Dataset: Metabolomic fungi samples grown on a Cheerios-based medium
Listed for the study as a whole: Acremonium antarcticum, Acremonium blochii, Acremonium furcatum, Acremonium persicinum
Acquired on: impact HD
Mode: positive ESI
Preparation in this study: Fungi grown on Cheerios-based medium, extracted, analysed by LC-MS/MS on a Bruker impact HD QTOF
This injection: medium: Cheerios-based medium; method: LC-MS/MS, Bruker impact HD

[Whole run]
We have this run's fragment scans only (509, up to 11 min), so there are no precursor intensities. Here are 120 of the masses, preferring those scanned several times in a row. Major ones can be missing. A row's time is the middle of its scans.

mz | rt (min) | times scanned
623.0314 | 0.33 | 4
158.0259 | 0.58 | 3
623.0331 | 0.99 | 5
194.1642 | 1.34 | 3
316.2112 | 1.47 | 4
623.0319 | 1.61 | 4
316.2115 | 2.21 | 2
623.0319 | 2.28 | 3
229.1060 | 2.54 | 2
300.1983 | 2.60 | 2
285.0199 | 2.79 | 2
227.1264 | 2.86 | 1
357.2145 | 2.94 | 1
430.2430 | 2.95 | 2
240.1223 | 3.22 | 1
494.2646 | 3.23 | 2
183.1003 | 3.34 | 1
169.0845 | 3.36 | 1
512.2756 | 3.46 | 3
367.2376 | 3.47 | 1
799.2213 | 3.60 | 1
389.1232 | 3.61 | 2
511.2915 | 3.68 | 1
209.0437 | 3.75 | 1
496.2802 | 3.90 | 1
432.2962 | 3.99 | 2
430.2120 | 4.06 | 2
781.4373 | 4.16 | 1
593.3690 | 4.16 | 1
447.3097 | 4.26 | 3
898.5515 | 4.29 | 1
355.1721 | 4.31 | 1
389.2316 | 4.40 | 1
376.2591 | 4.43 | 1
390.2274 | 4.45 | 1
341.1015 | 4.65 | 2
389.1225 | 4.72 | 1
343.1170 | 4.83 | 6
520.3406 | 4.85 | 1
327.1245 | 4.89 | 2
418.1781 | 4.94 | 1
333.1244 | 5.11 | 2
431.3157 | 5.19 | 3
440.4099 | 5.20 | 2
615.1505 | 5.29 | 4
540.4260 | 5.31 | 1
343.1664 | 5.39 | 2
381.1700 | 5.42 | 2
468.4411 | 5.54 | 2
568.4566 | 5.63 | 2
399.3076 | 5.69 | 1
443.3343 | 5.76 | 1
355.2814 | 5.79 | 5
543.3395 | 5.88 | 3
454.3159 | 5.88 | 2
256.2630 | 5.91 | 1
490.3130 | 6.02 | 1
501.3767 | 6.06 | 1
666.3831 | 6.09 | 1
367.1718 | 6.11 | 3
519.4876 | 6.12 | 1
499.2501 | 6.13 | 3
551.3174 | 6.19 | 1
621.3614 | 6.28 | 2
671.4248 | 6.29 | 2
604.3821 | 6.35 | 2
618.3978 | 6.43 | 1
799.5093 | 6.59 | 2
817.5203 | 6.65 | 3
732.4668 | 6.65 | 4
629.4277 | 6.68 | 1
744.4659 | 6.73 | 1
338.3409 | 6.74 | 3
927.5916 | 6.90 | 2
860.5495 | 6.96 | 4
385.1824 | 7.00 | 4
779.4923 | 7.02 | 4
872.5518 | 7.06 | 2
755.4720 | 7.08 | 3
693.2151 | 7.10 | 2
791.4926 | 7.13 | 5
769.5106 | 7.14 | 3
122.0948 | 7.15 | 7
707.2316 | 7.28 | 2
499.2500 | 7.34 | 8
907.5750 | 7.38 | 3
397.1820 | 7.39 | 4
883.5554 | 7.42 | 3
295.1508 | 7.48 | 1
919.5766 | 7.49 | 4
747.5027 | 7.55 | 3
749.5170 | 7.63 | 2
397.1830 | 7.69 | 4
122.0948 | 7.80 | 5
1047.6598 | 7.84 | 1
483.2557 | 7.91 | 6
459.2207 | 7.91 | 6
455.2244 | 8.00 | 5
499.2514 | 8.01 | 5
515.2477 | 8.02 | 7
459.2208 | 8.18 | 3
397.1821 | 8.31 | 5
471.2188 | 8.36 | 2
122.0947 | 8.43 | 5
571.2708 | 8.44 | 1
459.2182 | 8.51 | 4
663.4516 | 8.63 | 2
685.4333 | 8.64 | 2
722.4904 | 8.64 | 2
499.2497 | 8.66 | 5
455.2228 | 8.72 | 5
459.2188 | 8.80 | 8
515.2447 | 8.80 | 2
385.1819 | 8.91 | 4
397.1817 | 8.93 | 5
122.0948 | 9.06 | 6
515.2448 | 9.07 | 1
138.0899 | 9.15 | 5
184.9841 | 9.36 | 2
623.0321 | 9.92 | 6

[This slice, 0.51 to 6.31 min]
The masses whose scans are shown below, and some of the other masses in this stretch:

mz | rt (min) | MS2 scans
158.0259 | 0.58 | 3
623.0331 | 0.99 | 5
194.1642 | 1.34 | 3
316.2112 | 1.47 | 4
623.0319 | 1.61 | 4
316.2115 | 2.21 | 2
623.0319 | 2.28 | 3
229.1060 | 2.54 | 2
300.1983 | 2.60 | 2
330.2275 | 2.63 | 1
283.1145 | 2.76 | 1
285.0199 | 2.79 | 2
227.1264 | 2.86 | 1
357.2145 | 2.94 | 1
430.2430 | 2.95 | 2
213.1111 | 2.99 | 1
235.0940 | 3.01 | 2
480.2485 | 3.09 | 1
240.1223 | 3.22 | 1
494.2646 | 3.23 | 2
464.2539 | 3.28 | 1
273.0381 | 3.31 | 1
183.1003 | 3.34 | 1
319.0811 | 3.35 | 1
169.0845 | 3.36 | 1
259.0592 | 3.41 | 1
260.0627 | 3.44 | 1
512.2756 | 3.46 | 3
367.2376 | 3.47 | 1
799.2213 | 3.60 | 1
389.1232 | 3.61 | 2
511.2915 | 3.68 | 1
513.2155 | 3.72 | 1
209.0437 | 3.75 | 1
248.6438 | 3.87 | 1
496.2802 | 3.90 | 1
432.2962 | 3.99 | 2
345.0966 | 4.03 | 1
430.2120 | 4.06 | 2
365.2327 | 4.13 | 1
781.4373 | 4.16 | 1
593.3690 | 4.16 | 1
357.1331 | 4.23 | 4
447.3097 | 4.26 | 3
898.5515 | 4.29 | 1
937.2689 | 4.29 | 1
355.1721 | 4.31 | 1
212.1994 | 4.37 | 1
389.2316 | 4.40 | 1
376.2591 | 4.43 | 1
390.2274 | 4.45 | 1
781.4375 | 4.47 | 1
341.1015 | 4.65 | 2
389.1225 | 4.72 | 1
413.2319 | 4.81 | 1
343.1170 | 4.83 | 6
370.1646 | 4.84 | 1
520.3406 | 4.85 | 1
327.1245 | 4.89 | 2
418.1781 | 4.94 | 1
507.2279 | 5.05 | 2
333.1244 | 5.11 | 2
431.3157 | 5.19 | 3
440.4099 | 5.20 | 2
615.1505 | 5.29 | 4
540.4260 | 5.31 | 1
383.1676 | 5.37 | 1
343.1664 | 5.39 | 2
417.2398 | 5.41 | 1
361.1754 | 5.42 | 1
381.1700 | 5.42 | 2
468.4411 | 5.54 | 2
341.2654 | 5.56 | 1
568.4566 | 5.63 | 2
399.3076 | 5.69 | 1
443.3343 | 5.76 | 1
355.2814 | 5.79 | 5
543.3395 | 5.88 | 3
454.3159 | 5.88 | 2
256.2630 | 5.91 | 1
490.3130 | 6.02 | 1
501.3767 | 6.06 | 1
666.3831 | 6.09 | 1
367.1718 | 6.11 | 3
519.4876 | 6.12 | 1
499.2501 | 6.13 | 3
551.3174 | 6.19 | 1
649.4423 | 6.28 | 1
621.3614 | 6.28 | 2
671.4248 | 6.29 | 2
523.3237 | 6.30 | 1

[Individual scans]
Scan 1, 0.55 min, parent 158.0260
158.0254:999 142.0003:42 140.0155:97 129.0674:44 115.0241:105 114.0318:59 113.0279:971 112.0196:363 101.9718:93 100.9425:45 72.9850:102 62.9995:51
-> [M+H]+ of C6H7NO2S; best candidate, uncertain: Cc1ncsc1CC(=O)O. This scan alone may not settle the call.
Possible structures for C6H7NO2S [M+H]+ (probability): Cc1ncsc1CC(=O)O, p=68%; not listed, p=32%
Annotated peaks: 140.0155 C6H6NOS+ (loss of H2O); 158.0254 C6H8NO2S+ precursor

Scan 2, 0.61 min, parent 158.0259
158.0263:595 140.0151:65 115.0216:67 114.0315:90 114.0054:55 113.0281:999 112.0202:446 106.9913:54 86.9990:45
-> [M+H]+ of C6H7NO2S, probably Cc1ncsc1CC(=O)O.
Possible structures for C6H7NO2S [M+H]+ (probability): Cc1ncsc1CC(=O)O, p=74%; not listed, p=26%
Annotated peaks: 112.0202 C5H6NS+ (loss of CH2O2); 115.0216 C5H7OS+ (loss of HNCO); 140.0151 C6H6NOS+ (loss of H2O); 158.0263 C6H8NO2S+ precursor

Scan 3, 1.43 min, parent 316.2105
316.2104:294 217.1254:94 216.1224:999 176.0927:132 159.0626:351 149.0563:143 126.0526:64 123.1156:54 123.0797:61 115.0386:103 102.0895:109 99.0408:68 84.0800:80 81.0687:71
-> [M+H]+ of C16H29NO5; best candidate, uncertain: COC(=O)CCC(=O)OCCN1C(C)(C)CC(O)CC1(C)C.
Possible structures for C16H29NO5 [M+H]+ (probability): COC(=O)CCC(=O)OCCN1C(C)(C)CC(O)CC1(C)C, p=53%; C=C(CC(=O)OC)OOCCN1C(C)(C)CC(O)CC1(C)C, p=6%; COC(=O)CCC(=O)OCCN1C(C)(C)CCC(O)C1(C)C, p=3%; not listed, p=38%
Annotated peaks: 81.0687 C6H9+; 84.0800 C5H10N+; 115.0386 C5H7O3+; 123.0797 C8H11O+ (loss of C8H19NO4); 123.1156 C9H15+ (loss of C7H15NO5); 176.0927 C7H14NO4+ (loss of C9H16O); 216.1224 C10H18NO4+ (loss of C6H12O); 316.2104 C16H30NO5+ precursor

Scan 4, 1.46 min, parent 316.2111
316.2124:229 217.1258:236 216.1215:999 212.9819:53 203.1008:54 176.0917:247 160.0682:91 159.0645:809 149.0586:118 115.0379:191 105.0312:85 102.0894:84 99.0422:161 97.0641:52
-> [M+H]+ of C16H29NO5; best candidate, uncertain: COC(=O)CCC(=O)OCCN1C(C)(C)CC(O)CC1(C)C.
Possible structures for C16H29NO5 [M+H]+ (probability): COC(=O)CCC(=O)OCCN1C(C)(C)CC(O)CC1(C)C, p=52%; C=C(CC(=O)OC)OOCCN1C(C)(C)CC(O)CC1(C)C, p=6%; COC(=O)CCC(=O)OCCN1C(C)(C)CCC(O)C1(C)C, p=3%; not listed, p=39%
Annotated peaks: 97.0641 C6H9O+; 115.0379 C5H7O3+; 149.0586 C9H9O2+; 159.0645 C7H11O4+ (loss of C9H19NO); 176.0917 C7H14NO4+ (loss of C9H16O); 216.1215 C10H18NO4+ (loss of C6H12O); 316.2124 C16H30NO5+ precursor

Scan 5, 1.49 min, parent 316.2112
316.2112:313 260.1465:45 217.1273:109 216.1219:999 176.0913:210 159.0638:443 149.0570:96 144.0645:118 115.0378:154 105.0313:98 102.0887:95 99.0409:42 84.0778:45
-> [M+H]+ of C16H29NO5; best candidate, uncertain: COC(=O)CCC(=O)OCCN1C(C)(C)CC(O)CC1(C)C.
Possible structures for C16H29NO5 [M+H]+ (probability): COC(=O)CCC(=O)OCCN1C(C)(C)CC(O)CC1(C)C, p=53%; C=C(CC(=O)OC)OOCCN1C(C)(C)CC(O)CC1(C)C, p=6%; COC(=O)CCC(=O)OCCN1C(C)(C)CCC(O)C1(C)C, p=3%; not listed, p=38%
Annotated peaks: 115.0378 C5H7O3+; 144.0645 C6H10NO3+ (loss of C10H20O2); 159.0638 C7H11O4+ (loss of C9H19NO); 176.0913 C7H14NO4+ (loss of C9H16O); 216.1219 C10H18NO4+ (loss of C6H12O); 260.1465 C12H22NO5+ (loss of C4H8); 316.2112 C16H30NO5+ precursor

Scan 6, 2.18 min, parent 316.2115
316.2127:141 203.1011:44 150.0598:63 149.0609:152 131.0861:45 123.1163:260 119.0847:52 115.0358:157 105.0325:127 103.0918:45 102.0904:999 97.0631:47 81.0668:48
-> Ion C16H30NO5+, likely [M+H]+ of C16H29NO5; structure open. Class: Fatty Acyls.
Possible structures for C16H29NO5 [M+H]+ (probability): COC(=O)CCC(=O)OCCN1C(C)(C)CC(O)CC1(C)C, p=21%; COC(=O)CCC(=O)OC1CC(C)(C)N(CCO)C(C)(C)C1 (in silico), p=6%; not listed, p=73%
Annotated peaks: 102.0904 C5H12NO+; 105.0325 C7H5O+; 119.0847 C9H11+; 123.1163 C9H15+ (loss of C7H15NO5); 131.0861 C10H11+; 316.2127 C16H30NO5+ precursor

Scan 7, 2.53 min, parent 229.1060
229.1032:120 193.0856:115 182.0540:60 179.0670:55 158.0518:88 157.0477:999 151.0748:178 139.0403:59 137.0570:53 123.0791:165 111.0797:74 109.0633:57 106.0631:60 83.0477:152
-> Ion formula C11H17O5+; adduct and structure open. This scan alone may not settle the call. Some main peaks are unassigned, so the spectrum may be mixed.

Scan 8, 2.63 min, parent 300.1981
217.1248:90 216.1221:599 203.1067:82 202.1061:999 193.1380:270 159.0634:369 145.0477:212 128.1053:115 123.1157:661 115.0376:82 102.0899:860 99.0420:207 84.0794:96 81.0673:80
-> Likely magnesium adduct ion: MgC12H31NO4Na+.

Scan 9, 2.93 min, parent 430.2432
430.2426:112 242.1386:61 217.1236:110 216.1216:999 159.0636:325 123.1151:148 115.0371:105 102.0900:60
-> [M+H]+ of C21H35NO8, probably COC(=O)CCC(=O)OCCN1C(C)(C)CC(OC(=O)CCC(=O)OC)CC1(C)C. Class: Carboxylic acids and derivatives.
Possible structures for C21H35NO8 [M+H]+ (probability): COC(=O)CCC(=O)OCCN1C(C)(C)CC(OC(=O)CCC(=O)OC)CC1(C)C, p=78%; not listed, p=22%
Annotated peaks: 102.0900 C5H12NO+; 159.0636 C7H11O4+; 216.1216 C10H18NO4+; 242.1386 C12H20NO4+ (loss of C9H16O4); 430.2426 C21H36NO8+ precursor

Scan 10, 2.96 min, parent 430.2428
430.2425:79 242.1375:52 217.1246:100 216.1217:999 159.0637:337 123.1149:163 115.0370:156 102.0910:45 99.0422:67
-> [M+H]+ of C21H35NO8, probably COC(=O)CCC(=O)OCCN1C(C)(C)CC(OC(=O)CCC(=O)OC)CC1(C)C. Class: Carboxylic acids and derivatives.
Possible structures for C21H35NO8 [M+H]+ (probability): COC(=O)CCC(=O)OCCN1C(C)(C)CC(OC(=O)CCC(=O)OC)CC1(C)C, p=78%; not listed, p=22%
Annotated peaks: 102.0910 C5H12NO+; 159.0637 C7H11O4+; 216.1217 C10H18NO4+; 242.1375 C12H20NO4+ (loss of C9H16O4); 430.2425 C21H36NO8+ precursor

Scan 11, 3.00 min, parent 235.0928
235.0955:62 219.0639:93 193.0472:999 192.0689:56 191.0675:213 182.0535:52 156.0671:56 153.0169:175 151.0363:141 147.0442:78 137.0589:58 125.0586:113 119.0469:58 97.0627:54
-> Ion C11H16NaO4+, likely [M+Na]+ of C11H16O4; structure open. Another ion of the same compound would help confirm this.
Annotated peaks: 97.0627 C4H10NaO+ (loss of C7H6O3); 119.0469 C6H8NaO+ (loss of C5H8O3); 125.0586 C7H9O2+ (loss of C4H7NaO2); 137.0589 C8H9O2+ (loss of C3H7NaO2); 147.0442 C9H7O2+; 151.0363 C6H8NaO3+ (loss of C5H8O); 191.0675 C9H12NaO3+ (loss of C2H4O); 193.0472 C8H10NaO4+ (loss of C3H6); 219.0639 C10H12NaO4+ (loss of CH4); 235.0955 C11H16NaO4+ precursor

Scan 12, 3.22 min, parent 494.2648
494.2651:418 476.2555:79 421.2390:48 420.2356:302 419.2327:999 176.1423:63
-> [M+H]+ of C28H35N3O5; best candidate, uncertain: Paraherquamide, CN1C(=O)C23CC4C1(CN2CCC3(C)O)CC1(C(O)=Nc2c1ccc1c2OC=CC(C)(C)O1)C4(C)C. Class: Azaspirodecane derivatives.
Possible structures for C28H35N3O5 [M+H]+ (probability): Paraherquamide, CN1C(=O)C23CC4C1(CN2CCC3(C)O)CC1(C(O)=Nc2c1ccc1c2OC=CC(C)(C)O1)C4(C)C, p=59%; CN1C(=O)C23CCCCN2C(O)C12CC1(C(=O)Nc4c1ccc1c4OC=CC(C)(C)O1)C(C)(C)C2C3, p=7%; Mangrovamide B, CC1CC23CC4C(CC5(C(=O)Nc6c5ccc5c6C(=O)CC(C)(C)O5)C4(C)C)(C[N+]2([O-])C1)N(C)C3=O, p=5%; Mangrovamide E, CC1CN2C(O)C34CC5(C(=O)Nc6c5ccc5c6C(=O)CC(C)(C)O5)C(C)(C)C3CC2(C1)C(=O)N4C, p=4%; not listed, p=25%
Annotated peaks: 176.1423 C12H18N+; 419.2327 C26H31N2O3+ (loss of C2H5NO2); 476.2555 C28H34N3O4+ (loss of H2O); 494.2651 C28H36N3O5+ precursor

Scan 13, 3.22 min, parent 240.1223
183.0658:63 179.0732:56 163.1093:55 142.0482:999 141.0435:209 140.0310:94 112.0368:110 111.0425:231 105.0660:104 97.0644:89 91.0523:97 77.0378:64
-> [M+H]+ of C12H17NO4; best candidate, uncertain: Dihydroisoflavipucine, Cc1cc2c(c(=O)[nH]1)OC(C(O)CC(C)C)O2. Class: Pyridines and derivatives.
Possible structures for C12H17NO4 [M+H]+ (probability): Dihydroisoflavipucine, Cc1cc2c(c(=O)[nH]1)OC(C(O)CC(C)C)O2, p=61%; not listed, p=39%
Annotated peaks: 77.0378 C6H5+ (loss of C6H13NO4); 97.0644 C6H9O+ (loss of C6H9NO3); 111.0425 C6H7O2+ (loss of C6H11NO2); 142.0482 C6H8NO3+ (loss of C6H10O); 183.0658 C9H11O4+ (loss of C3H7N)

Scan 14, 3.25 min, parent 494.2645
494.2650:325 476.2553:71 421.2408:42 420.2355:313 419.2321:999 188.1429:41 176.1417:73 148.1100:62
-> [M+H]+ of C28H35N3O5; best candidate, uncertain: Paraherquamide, CN1C(=O)C23CC4C1(CN2CCC3(C)O)CC1(C(O)=Nc2c1ccc1c2OC=CC(C)(C)O1)C4(C)C. Class: Azaspirodecane derivatives.
Possible structures for C28H35N3O5 [M+H]+ (probability): Paraherquamide, CN1C(=O)C23CC4C1(CN2CCC3(C)O)CC1(C(O)=Nc2c1ccc1c2OC=CC(C)(C)O1)C4(C)C, p=59%; CN1C(=O)C23CCCCN2C(O)C12CC1(C(=O)Nc4c1ccc1c4OC=CC(C)(C)O1)C(C)(C)C2C3, p=7%; Mangrovamide B, CC1CC23CC4C(CC5(C(=O)Nc6c5ccc5c6C(=O)CC(C)(C)O5)C4(C)C)(C[N+]2([O-])C1)N(C)C3=O, p=5%; Mangrovamide E, CC1CN2C(O)C34CC5(C(=O)Nc6c5ccc5c6C(=O)CC(C)(C)O5)C(C)(C)C3CC2(C1)C(=O)N4C, p=4%; not listed, p=25%
Annotated peaks: 176.1417 C12H18N+; 188.1429 C13H18N+; 419.2321 C26H31N2O3+ (loss of C2H5NO2); 476.2553 C28H34N3O4+ (loss of H2O); 494.2650 C28H36N3O5+ precursor

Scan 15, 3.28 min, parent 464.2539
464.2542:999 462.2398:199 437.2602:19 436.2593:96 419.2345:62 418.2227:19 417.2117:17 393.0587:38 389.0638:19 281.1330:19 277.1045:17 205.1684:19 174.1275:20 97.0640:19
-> Ion formula C27H34N3O4+; adduct and structure open. This scan alone may not settle the call.

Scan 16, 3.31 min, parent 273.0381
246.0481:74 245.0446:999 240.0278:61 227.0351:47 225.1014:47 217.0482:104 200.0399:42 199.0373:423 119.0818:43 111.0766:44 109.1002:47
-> Best ion formula, uncertain: C14H9O6+.
Annotated peaks: 199.0373 C12H7O3+ (loss of C2H2O3); 217.0482 C12H9O4+ (loss of C2O2); 227.0351 C13H7O4+ (loss of CH2O2); 245.0446 C13H9O5+ (loss of CO)

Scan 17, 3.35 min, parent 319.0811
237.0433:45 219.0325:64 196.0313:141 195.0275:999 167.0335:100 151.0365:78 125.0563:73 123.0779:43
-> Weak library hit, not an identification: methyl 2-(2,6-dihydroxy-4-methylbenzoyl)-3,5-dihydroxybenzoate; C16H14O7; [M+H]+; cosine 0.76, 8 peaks.

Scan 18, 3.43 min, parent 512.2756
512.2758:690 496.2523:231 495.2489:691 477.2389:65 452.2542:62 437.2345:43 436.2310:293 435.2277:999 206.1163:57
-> Mass differences fit NH3 to 495.2489. Formula candidates: C28H38N3O6+, score 0.70. Under C28H38N3O6+: assigned ions: 495.2489 C28H35N2O6+, 477.2389 C28H33N2O5+, 452.2542 C26H34N3O4+, 435.2277 C26H31N2O4+, 206.1163 C12H16NO2+.

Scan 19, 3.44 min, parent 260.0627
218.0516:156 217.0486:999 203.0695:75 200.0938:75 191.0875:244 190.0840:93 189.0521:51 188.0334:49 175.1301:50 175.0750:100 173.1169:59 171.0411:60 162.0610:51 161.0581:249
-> Ion C14H11O5+, likely [M+H]+ of C14H10O5; structure open. The selected precursor is its M+1 isotope peak.

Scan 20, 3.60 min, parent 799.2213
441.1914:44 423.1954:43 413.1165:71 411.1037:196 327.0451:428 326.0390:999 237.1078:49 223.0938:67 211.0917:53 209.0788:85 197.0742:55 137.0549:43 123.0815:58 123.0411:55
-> Ion formula C40H40NaO16+; adduct and structure open.
Possible structures for C20H20O8 [2M+Na]+ (probability): Isomer of aurantionone, COc1c(O)c2c3c(c(C)cc(O)c3c1O)C(=O)C(O)(C(C)(C)C(C)=O)C2=O, p=6%; COc1c(O)c2c3c(c(O)cc(C)c3c1O)C(=O)C(O)(C(C)(C)C(C)=O)C2=O, p=4%; not listed, p=90%
Annotated peaks: 223.0938 C10H16NaO4+

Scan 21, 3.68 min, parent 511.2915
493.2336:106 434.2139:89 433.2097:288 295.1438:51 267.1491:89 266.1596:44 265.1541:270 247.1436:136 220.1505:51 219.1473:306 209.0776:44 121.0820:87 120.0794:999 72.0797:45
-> Ion C28H39N4O5+, likely [M+H]+ of C28H38N4O5; structure open. Class: Polypeptides.
Possible structures for C28H38N4O5 [M+H]+ (probability): CC(C)C(N)C(=O)NC(Cc1ccccc1)C(=O)NC(Cc1ccccc1)C(=O)NC(C(=O)O)C(C)C (in silico), p=20%; Bilaid A, CC(C)C(NC(=O)C(N)Cc1ccccc1)C(=O)NC(C(=O)NC(Cc1ccccc1)C(=O)O)C(C)C, p=5%; not listed, p=75%
Annotated peaks: 72.0797 C4H10N+; 120.0794 C8H10N+; 219.1473 C13H19N2O+; 247.1436 C14H19N2O2+; 265.1541 C14H21N2O3+; 267.1491 C17H19N2O+; 295.1438 C18H19N2O2+; 433.2097 C26H29N2O4+

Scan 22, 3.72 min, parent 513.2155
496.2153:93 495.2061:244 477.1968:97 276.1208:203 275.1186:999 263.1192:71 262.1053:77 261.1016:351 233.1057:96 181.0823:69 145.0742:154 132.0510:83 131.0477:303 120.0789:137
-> Ion C29H29N4O5+, likely [M+H]+ of C29H28N4O5; structure open. Class: Carboxylic acids and derivatives.
Annotated peaks: 233.1057 C16H13N2+; 261.1016 C17H13N2O+; 263.1192 C17H15N2O+; 275.1186 C18H15N2O+

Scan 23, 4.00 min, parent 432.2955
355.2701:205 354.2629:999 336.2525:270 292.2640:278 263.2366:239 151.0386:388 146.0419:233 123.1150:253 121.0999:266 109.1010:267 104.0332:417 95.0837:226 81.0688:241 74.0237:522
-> Ion C22H42NO7+, likely [M+H]+ of C22H41NO7; structure open.
Annotated peaks: 74.0237 C2H4NO2+; 81.0688 C6H9+; 104.0332 C3H6NO3+; 109.1010 C8H13+; 121.0999 C9H13+; 151.0386 C8H7O3+; 263.2366 C18H31O+ (loss of C4H11NO6); 292.2640 C19H34NO+ (loss of C3H8O6); 336.2525 C20H34NO3+; 354.2629 C20H36NO4+ (loss of C2H6O3)

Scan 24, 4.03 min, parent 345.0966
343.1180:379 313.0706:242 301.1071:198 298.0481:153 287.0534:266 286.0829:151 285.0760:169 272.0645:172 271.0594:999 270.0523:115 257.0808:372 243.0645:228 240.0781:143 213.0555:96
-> [M+H]+ of C18H16O7, probably Trypacidin, COC(=O)C1=CC(=O)C=C(OC)C12Oc1cc(C)cc(OC)c1C2=O. Class: Benzofurans.
Possible structures for C18H16O7 [M+H]+ (probability): Trypacidin, COC(=O)C1=CC(=O)C=C(OC)C12Oc1cc(C)cc(OC)c1C2=O, p=81%; not listed, p=19%
Annotated peaks: 213.0555 C13H9O3+ (loss of C5H8O4); 243.0645 C14H11O4+ (loss of C4H6O3); 257.0808 C15H13O4+ (loss of C3H4O3); 271.0594 C15H11O5+ (loss of C3H6O2); 285.0760 C16H13O5+ (loss of C2H4O2); 287.0534 C15H11O6+ (loss of C3H6O); 301.1071 C17H17O5+ (loss of CO2); 313.0706 C17H13O6+ (loss of CH4O)

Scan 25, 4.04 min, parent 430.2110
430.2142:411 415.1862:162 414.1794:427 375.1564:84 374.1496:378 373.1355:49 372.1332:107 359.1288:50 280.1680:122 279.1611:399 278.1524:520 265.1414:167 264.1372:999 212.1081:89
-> Ion C26H28N3O3+, likely [M+H]+ of C26H27N3O3; structure open. Class: Benzopyrans.
Annotated peaks: 212.1081 C14H14NO+; 264.1372 C18H18NO+ (loss of C8H10N2O2); 278.1524 C19H20NO+ (loss of C7H8N2O2); 280.1680 C19H22NO+ (loss of C7H6N2O2); 372.1332 C22H18N3O3+ (loss of C4H10); 374.1496 C22H20N3O3+ (loss of C4H8); 414.1794 C25H24N3O3+ (loss of CH4); 430.2142 C26H28N3O3+ precursor

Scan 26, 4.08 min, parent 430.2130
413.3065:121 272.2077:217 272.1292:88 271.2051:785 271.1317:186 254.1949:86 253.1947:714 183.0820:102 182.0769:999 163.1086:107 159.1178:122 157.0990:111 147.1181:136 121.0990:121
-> No confident match or formula.

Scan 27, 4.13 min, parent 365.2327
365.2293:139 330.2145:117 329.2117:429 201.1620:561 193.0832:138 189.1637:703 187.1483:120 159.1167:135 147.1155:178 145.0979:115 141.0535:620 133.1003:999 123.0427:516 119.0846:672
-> Ion C21H33O5+, likely [M+H]+ of C21H32O5; structure open. Class: Naphthopyrans.
Possible structures for C21H32O5 [M+H]+ (probability): Talarolutin B, CC1CC(=O)C2=C(O1)OC1(C)CCC3C(C)(C)C(O)CC(O)C3(C)C1C2, p=31%; CC1CC(=O)C2=C(O1)OC1(C)C(O)CC3C(C)(C)C(O)CCC3(C)C1C2, p=20%; not listed, p=49%
Annotated peaks: 119.0846 C9H11+; 133.1003 C10H13+; 141.0535 C7H9O3+; 147.1155 C11H15+; 159.1167 C12H15+; 187.1483 C14H19+ (loss of C7H14O5); 189.1637 C14H21+ (loss of C7H12O5); 201.1620 C15H21+ (loss of C6H12O5); 329.2117 C21H29O3+ (loss of 2 H2O); 365.2293 C21H33O5+ precursor

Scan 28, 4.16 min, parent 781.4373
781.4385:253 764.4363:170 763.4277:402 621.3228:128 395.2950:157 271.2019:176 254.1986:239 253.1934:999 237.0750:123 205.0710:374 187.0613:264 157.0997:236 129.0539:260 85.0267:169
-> Ion C41H65O14+, likely [M+H]+ of C41H64O14; structure open. Class: Steroids and steroid derivatives.
Annotated peaks: 129.0539 C6H9O3+; 157.0997 C12H13+; 205.0710 C8H13O6+; 237.0750 C12H13O5+; 253.1934 C19H25+; 395.2950 C27H39O2+; 621.3228 C33H49O11+ (loss of C8H16O3); 763.4277 C41H63O13+ (loss of H2O); 781.4385 C41H65O14+ precursor

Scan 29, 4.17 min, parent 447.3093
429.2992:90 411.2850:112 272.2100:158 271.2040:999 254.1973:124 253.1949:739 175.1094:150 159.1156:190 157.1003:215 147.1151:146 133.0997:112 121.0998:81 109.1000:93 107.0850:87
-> Ion C27H43O5+, likely [M+H]+ of C27H42O5; structure open.
Annotated peaks: 107.0850 C8H11+; 109.1000 C8H13+; 121.0998 C9H13+; 133.0997 C10H13+; 157.1003 C12H13+; 159.1156 C12H15+; 253.1949 C19H25+ (loss of C8H18O5); 271.2040 C19H27O+ (loss of C8H16O4); 411.2850 C27H39O3+ (loss of 2 H2O); 429.2992 C27H41O4+ (loss of H2O)

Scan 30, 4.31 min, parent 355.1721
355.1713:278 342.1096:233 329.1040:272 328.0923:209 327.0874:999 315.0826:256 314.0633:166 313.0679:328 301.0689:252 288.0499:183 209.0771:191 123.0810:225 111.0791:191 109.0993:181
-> Best ion formula, uncertain: C16H28NaO7+. Another ion of the same compound would help confirm this. Some main peaks are unassigned, so the spectrum may be mixed.

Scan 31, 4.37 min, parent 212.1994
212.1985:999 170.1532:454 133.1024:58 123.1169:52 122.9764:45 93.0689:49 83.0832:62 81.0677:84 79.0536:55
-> Ion C13H26NO+, likely [M+H]+ of C13H25NO; structure open.
Possible structures for C13H25NO [M+H]+ (probability): N-Ethyl-4-menthane-3-carboxamide, CCNC(=O)C1CC(C)CCC1C(C)C, p=33%; not listed, p=67%
Annotated peaks: 79.0536 C6H7+; 93.0689 C7H9+; 123.1169 C9H15+ (loss of C4H11NO); 170.1532 C10H20NO+ (loss of C3H6); 212.1985 C13H26NO+ precursor

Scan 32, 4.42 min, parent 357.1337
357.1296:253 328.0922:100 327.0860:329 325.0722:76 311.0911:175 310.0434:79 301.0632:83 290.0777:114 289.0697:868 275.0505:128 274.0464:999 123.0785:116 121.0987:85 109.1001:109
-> Ion C20H21O6+, likely [M+H]+ of C20H20O6; structure open.
Possible structures for C20H20O6 [M+H]+ (probability): COc1cc(OCC=C(C)C)c2c(=O)c3c(O)ccc(OC)c3oc2c1, p=15%; C=CC(C)(C)c1cc(O)c(OC)c2c(=O)c3ccc(OC)c(O)c3oc12, p=6%; not listed, p=79%
Annotated peaks: 109.1001 C8H13+; 289.0697 C15H13O6+ (loss of C5H8); 311.0911 C18H15O5+ (loss of C2H6O); 327.0860 C18H15O6+ (loss of C2H6); 357.1296 C20H21O6+ precursor

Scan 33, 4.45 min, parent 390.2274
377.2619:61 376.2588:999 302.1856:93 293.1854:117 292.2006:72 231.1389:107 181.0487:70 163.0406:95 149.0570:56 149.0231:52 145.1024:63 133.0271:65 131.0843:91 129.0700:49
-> Best ion formula, uncertain: C22H32NO5+. Some main peaks are unassigned, so the spectrum may be mixed.

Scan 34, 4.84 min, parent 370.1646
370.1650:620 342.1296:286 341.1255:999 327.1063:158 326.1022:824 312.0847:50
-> Ion C21H24NO5+, likely [M+H]+ of C21H23NO5; structure open.
Annotated peaks: 312.0847 C17H14NO5+ (loss of C4H10); 326.1022 C18H16NO5+ (loss of C3H8); 370.1650 C21H24NO5+ precursor

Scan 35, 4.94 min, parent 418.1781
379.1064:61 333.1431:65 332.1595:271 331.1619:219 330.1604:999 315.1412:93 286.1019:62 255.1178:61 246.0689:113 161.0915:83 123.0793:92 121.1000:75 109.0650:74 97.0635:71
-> Formula candidates: C21H28N3O4S+, score 0.11.

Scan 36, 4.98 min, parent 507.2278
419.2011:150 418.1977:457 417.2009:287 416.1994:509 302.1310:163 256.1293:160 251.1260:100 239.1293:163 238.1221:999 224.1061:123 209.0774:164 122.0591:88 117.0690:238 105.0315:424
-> [M+H]+ of C32H30N2O4; best candidate, uncertain: Asperphenamate, O=C(NC(COC(=O)C(Cc1ccccc1)NC(=O)c1ccccc1)Cc1ccccc1)c1ccccc1. Class: Carboxylic acids and derivatives.
Possible structures for C32H30N2O4 [M+H]+ (probability): Asperphenamate, O=C(NC(COC(=O)C(Cc1ccccc1)NC(=O)c1ccccc1)Cc1ccccc1)c1ccccc1, p=57%; Aurantiamide benzoate, O=C(NC(Cc1ccccc1)C(=O)NC(COC(=O)c1ccccc1)Cc1ccccc1)c1ccccc1, p=8%; not listed, p=35%
Annotated peaks: 117.0690 C9H9+; 122.0591 C7H8NO+; 224.1061 C15H14NO+; 238.1221 C16H16NO+; 251.1260 C14H19O4+; 416.1994 C30H26NO+ (loss of C2H5NO3); 418.1977 C26H28NO4+ (loss of C6H3N)

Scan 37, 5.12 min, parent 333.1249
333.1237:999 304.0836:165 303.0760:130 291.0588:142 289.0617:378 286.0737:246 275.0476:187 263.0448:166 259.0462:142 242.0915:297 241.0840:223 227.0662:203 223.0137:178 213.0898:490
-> Best ion formula, uncertain: C19H22ClO3+.
Annotated peaks: 213.0898 C14H13O2+ (loss of C5H9ClO); 223.0137 C11H8ClO3+ (loss of C8H14); 241.0840 C15H13O3+ (loss of C4H9Cl); 263.0448 C14H12ClO3+ (loss of C5H10); 275.0476 C15H12ClO3+ (loss of C4H10); 289.0617 C16H14ClO3+ (loss of C3H8); 303.0760 C17H16ClO3+ (loss of C2H6); 333.1237 C19H22ClO3+ precursor

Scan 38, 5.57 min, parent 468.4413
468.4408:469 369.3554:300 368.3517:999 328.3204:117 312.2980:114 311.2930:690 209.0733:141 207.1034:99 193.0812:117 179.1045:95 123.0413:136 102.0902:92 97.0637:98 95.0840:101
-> Best ion formula, uncertain: C29H58NO3+.
Annotated peaks: 95.0840 C7H11+; 97.0637 C6H9O+; 102.0902 C5H12NO+; 311.2930 C20H39O2+ (loss of C9H19NO); 328.3204 C20H42NO2+ (loss of C9H16O); 368.3517 C23H46NO2+ (loss of C6H12O); 468.4408 C29H58NO3+ precursor

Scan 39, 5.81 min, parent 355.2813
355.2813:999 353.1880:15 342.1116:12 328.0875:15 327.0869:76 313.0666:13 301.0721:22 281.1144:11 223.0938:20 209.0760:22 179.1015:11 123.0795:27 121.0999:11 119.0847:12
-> Ion formula C21H39O4+; adduct and structure open. This scan alone may not settle the call.

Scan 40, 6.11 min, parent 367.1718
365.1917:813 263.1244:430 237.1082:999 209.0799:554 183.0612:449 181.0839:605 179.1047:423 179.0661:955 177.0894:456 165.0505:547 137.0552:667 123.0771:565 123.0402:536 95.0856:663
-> Best ion formula, uncertain: C19H23N6S+. Some main peaks are unassigned, so the spectrum may be mixed.

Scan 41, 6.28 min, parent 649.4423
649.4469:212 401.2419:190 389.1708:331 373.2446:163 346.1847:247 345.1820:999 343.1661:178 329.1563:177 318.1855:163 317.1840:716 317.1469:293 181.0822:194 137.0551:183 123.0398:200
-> Formula candidates: C36H61N2O8+, score 0.10.

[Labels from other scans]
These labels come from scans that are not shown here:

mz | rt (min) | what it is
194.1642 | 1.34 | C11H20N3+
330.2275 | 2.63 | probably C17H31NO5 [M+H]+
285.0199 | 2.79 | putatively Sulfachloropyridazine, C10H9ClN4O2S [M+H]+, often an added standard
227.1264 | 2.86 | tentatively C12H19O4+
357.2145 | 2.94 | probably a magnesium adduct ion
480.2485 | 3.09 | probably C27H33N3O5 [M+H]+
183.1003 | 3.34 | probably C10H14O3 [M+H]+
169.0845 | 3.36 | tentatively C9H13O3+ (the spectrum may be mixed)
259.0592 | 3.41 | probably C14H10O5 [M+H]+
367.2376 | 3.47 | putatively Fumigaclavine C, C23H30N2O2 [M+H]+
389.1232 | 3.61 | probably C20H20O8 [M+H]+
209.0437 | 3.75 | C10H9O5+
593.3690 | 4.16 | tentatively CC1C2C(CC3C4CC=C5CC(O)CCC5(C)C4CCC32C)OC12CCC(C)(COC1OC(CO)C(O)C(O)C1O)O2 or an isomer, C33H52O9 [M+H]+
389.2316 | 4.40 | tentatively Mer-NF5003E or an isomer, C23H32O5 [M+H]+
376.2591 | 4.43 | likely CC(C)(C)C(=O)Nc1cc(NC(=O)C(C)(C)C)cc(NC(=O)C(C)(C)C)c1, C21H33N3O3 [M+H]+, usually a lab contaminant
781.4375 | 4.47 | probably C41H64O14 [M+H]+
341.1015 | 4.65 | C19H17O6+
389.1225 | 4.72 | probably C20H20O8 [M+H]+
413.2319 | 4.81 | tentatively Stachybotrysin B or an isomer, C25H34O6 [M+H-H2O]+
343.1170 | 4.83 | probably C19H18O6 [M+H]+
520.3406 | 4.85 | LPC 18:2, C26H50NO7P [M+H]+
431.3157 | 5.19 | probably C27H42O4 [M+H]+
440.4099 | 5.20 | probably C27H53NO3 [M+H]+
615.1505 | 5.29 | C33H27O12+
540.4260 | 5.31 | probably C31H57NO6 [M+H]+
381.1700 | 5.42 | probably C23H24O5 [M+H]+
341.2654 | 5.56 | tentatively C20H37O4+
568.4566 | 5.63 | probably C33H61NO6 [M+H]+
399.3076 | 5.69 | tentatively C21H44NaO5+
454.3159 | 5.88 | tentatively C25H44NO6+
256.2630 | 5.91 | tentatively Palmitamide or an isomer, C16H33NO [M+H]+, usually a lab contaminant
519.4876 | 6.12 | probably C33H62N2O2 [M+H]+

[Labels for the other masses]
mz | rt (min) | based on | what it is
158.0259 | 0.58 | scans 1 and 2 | likely Cc1ncsc1CC(=O)O, C6H7NO2S [M+H]+
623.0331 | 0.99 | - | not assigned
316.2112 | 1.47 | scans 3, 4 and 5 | tentatively COC(=O)CCC(=O)OCCN1C(C)(C)CC(O)CC1(C)C, C16H29NO5 [M+H]+, usually a lab contaminant
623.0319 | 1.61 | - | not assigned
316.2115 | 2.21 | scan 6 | probably C16H29NO5 [M+H]+
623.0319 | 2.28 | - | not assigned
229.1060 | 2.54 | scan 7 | probably C11H17O5+ (the spectrum may be mixed)
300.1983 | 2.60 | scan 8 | probably a magnesium adduct ion
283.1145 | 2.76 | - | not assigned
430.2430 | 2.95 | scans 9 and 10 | likely COC(=O)CCC(=O)OCCN1C(C)(C)CC(OC(=O)CCC(=O)OC)CC1(C)C, C21H35NO8 [M+H]+, usually a lab contaminant
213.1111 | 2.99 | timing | probably [M+H]+ of the molecule that gives 235.0940 (C11H16O4)
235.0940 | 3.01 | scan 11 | probably C11H16O4 [M+Na]+
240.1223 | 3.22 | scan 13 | tentatively Dihydroisoflavipucine, C12H17NO4 [M+H]+
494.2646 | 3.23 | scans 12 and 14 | tentatively Paraherquamide, C28H35N3O5 [M+H]+
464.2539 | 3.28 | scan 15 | probably C27H34N3O4+
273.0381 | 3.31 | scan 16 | tentatively C14H9O6+
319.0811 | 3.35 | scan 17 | not assigned
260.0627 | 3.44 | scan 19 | perhaps an isotope peak of C14H11O5+
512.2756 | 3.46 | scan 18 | not assigned
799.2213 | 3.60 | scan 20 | C40H40NaO16+
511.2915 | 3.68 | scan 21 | probably C28H38N4O5 [M+H]+
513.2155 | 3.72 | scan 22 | probably C29H28N4O5 [M+H]+
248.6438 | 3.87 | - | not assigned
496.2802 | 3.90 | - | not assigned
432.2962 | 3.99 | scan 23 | probably C22H41NO7 [M+H]+
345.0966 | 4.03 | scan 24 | likely Trypacidin, C18H16O7 [M+H]+
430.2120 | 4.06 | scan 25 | probably C26H27N3O3 [M+H]+
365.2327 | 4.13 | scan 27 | probably C21H32O5 [M+H]+
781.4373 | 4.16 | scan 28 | probably C41H64O14 [M+H]+
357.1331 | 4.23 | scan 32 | probably C20H20O6 [M+H]+
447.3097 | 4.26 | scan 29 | probably C27H42O5 [M+H]+
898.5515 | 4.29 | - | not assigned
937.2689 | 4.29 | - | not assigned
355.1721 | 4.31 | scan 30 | tentatively C16H28NaO7+ (the spectrum may be mixed)
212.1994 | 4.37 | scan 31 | probably C13H25NO [M+H]+
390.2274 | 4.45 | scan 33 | tentatively C22H32NO5+ (the spectrum may be mixed)
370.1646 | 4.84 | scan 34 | probably C21H23NO5 [M+H]+
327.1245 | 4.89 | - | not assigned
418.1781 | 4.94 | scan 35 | not assigned
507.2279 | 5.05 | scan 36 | tentatively Asperphenamate, C32H30N2O4 [M+H]+
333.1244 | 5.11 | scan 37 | tentatively C19H22ClO3+
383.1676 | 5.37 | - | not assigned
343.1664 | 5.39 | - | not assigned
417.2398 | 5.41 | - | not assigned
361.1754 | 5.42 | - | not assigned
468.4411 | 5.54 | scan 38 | tentatively C29H58NO3+
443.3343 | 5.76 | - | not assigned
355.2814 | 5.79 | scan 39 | probably C21H39O4+
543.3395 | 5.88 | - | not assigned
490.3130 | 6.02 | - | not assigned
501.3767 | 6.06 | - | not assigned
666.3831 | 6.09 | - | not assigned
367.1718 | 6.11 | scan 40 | tentatively C19H23N6S+ (the spectrum may be mixed)
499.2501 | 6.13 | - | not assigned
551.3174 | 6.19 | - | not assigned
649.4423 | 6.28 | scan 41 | not assigned
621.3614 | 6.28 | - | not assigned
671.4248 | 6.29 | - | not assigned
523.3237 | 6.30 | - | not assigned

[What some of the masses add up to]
- At 3.01 min, 2 masses probably come from one molecule, C11H16O4: 235.0940 [M+Na]+ and 213.1111 [M+H]+.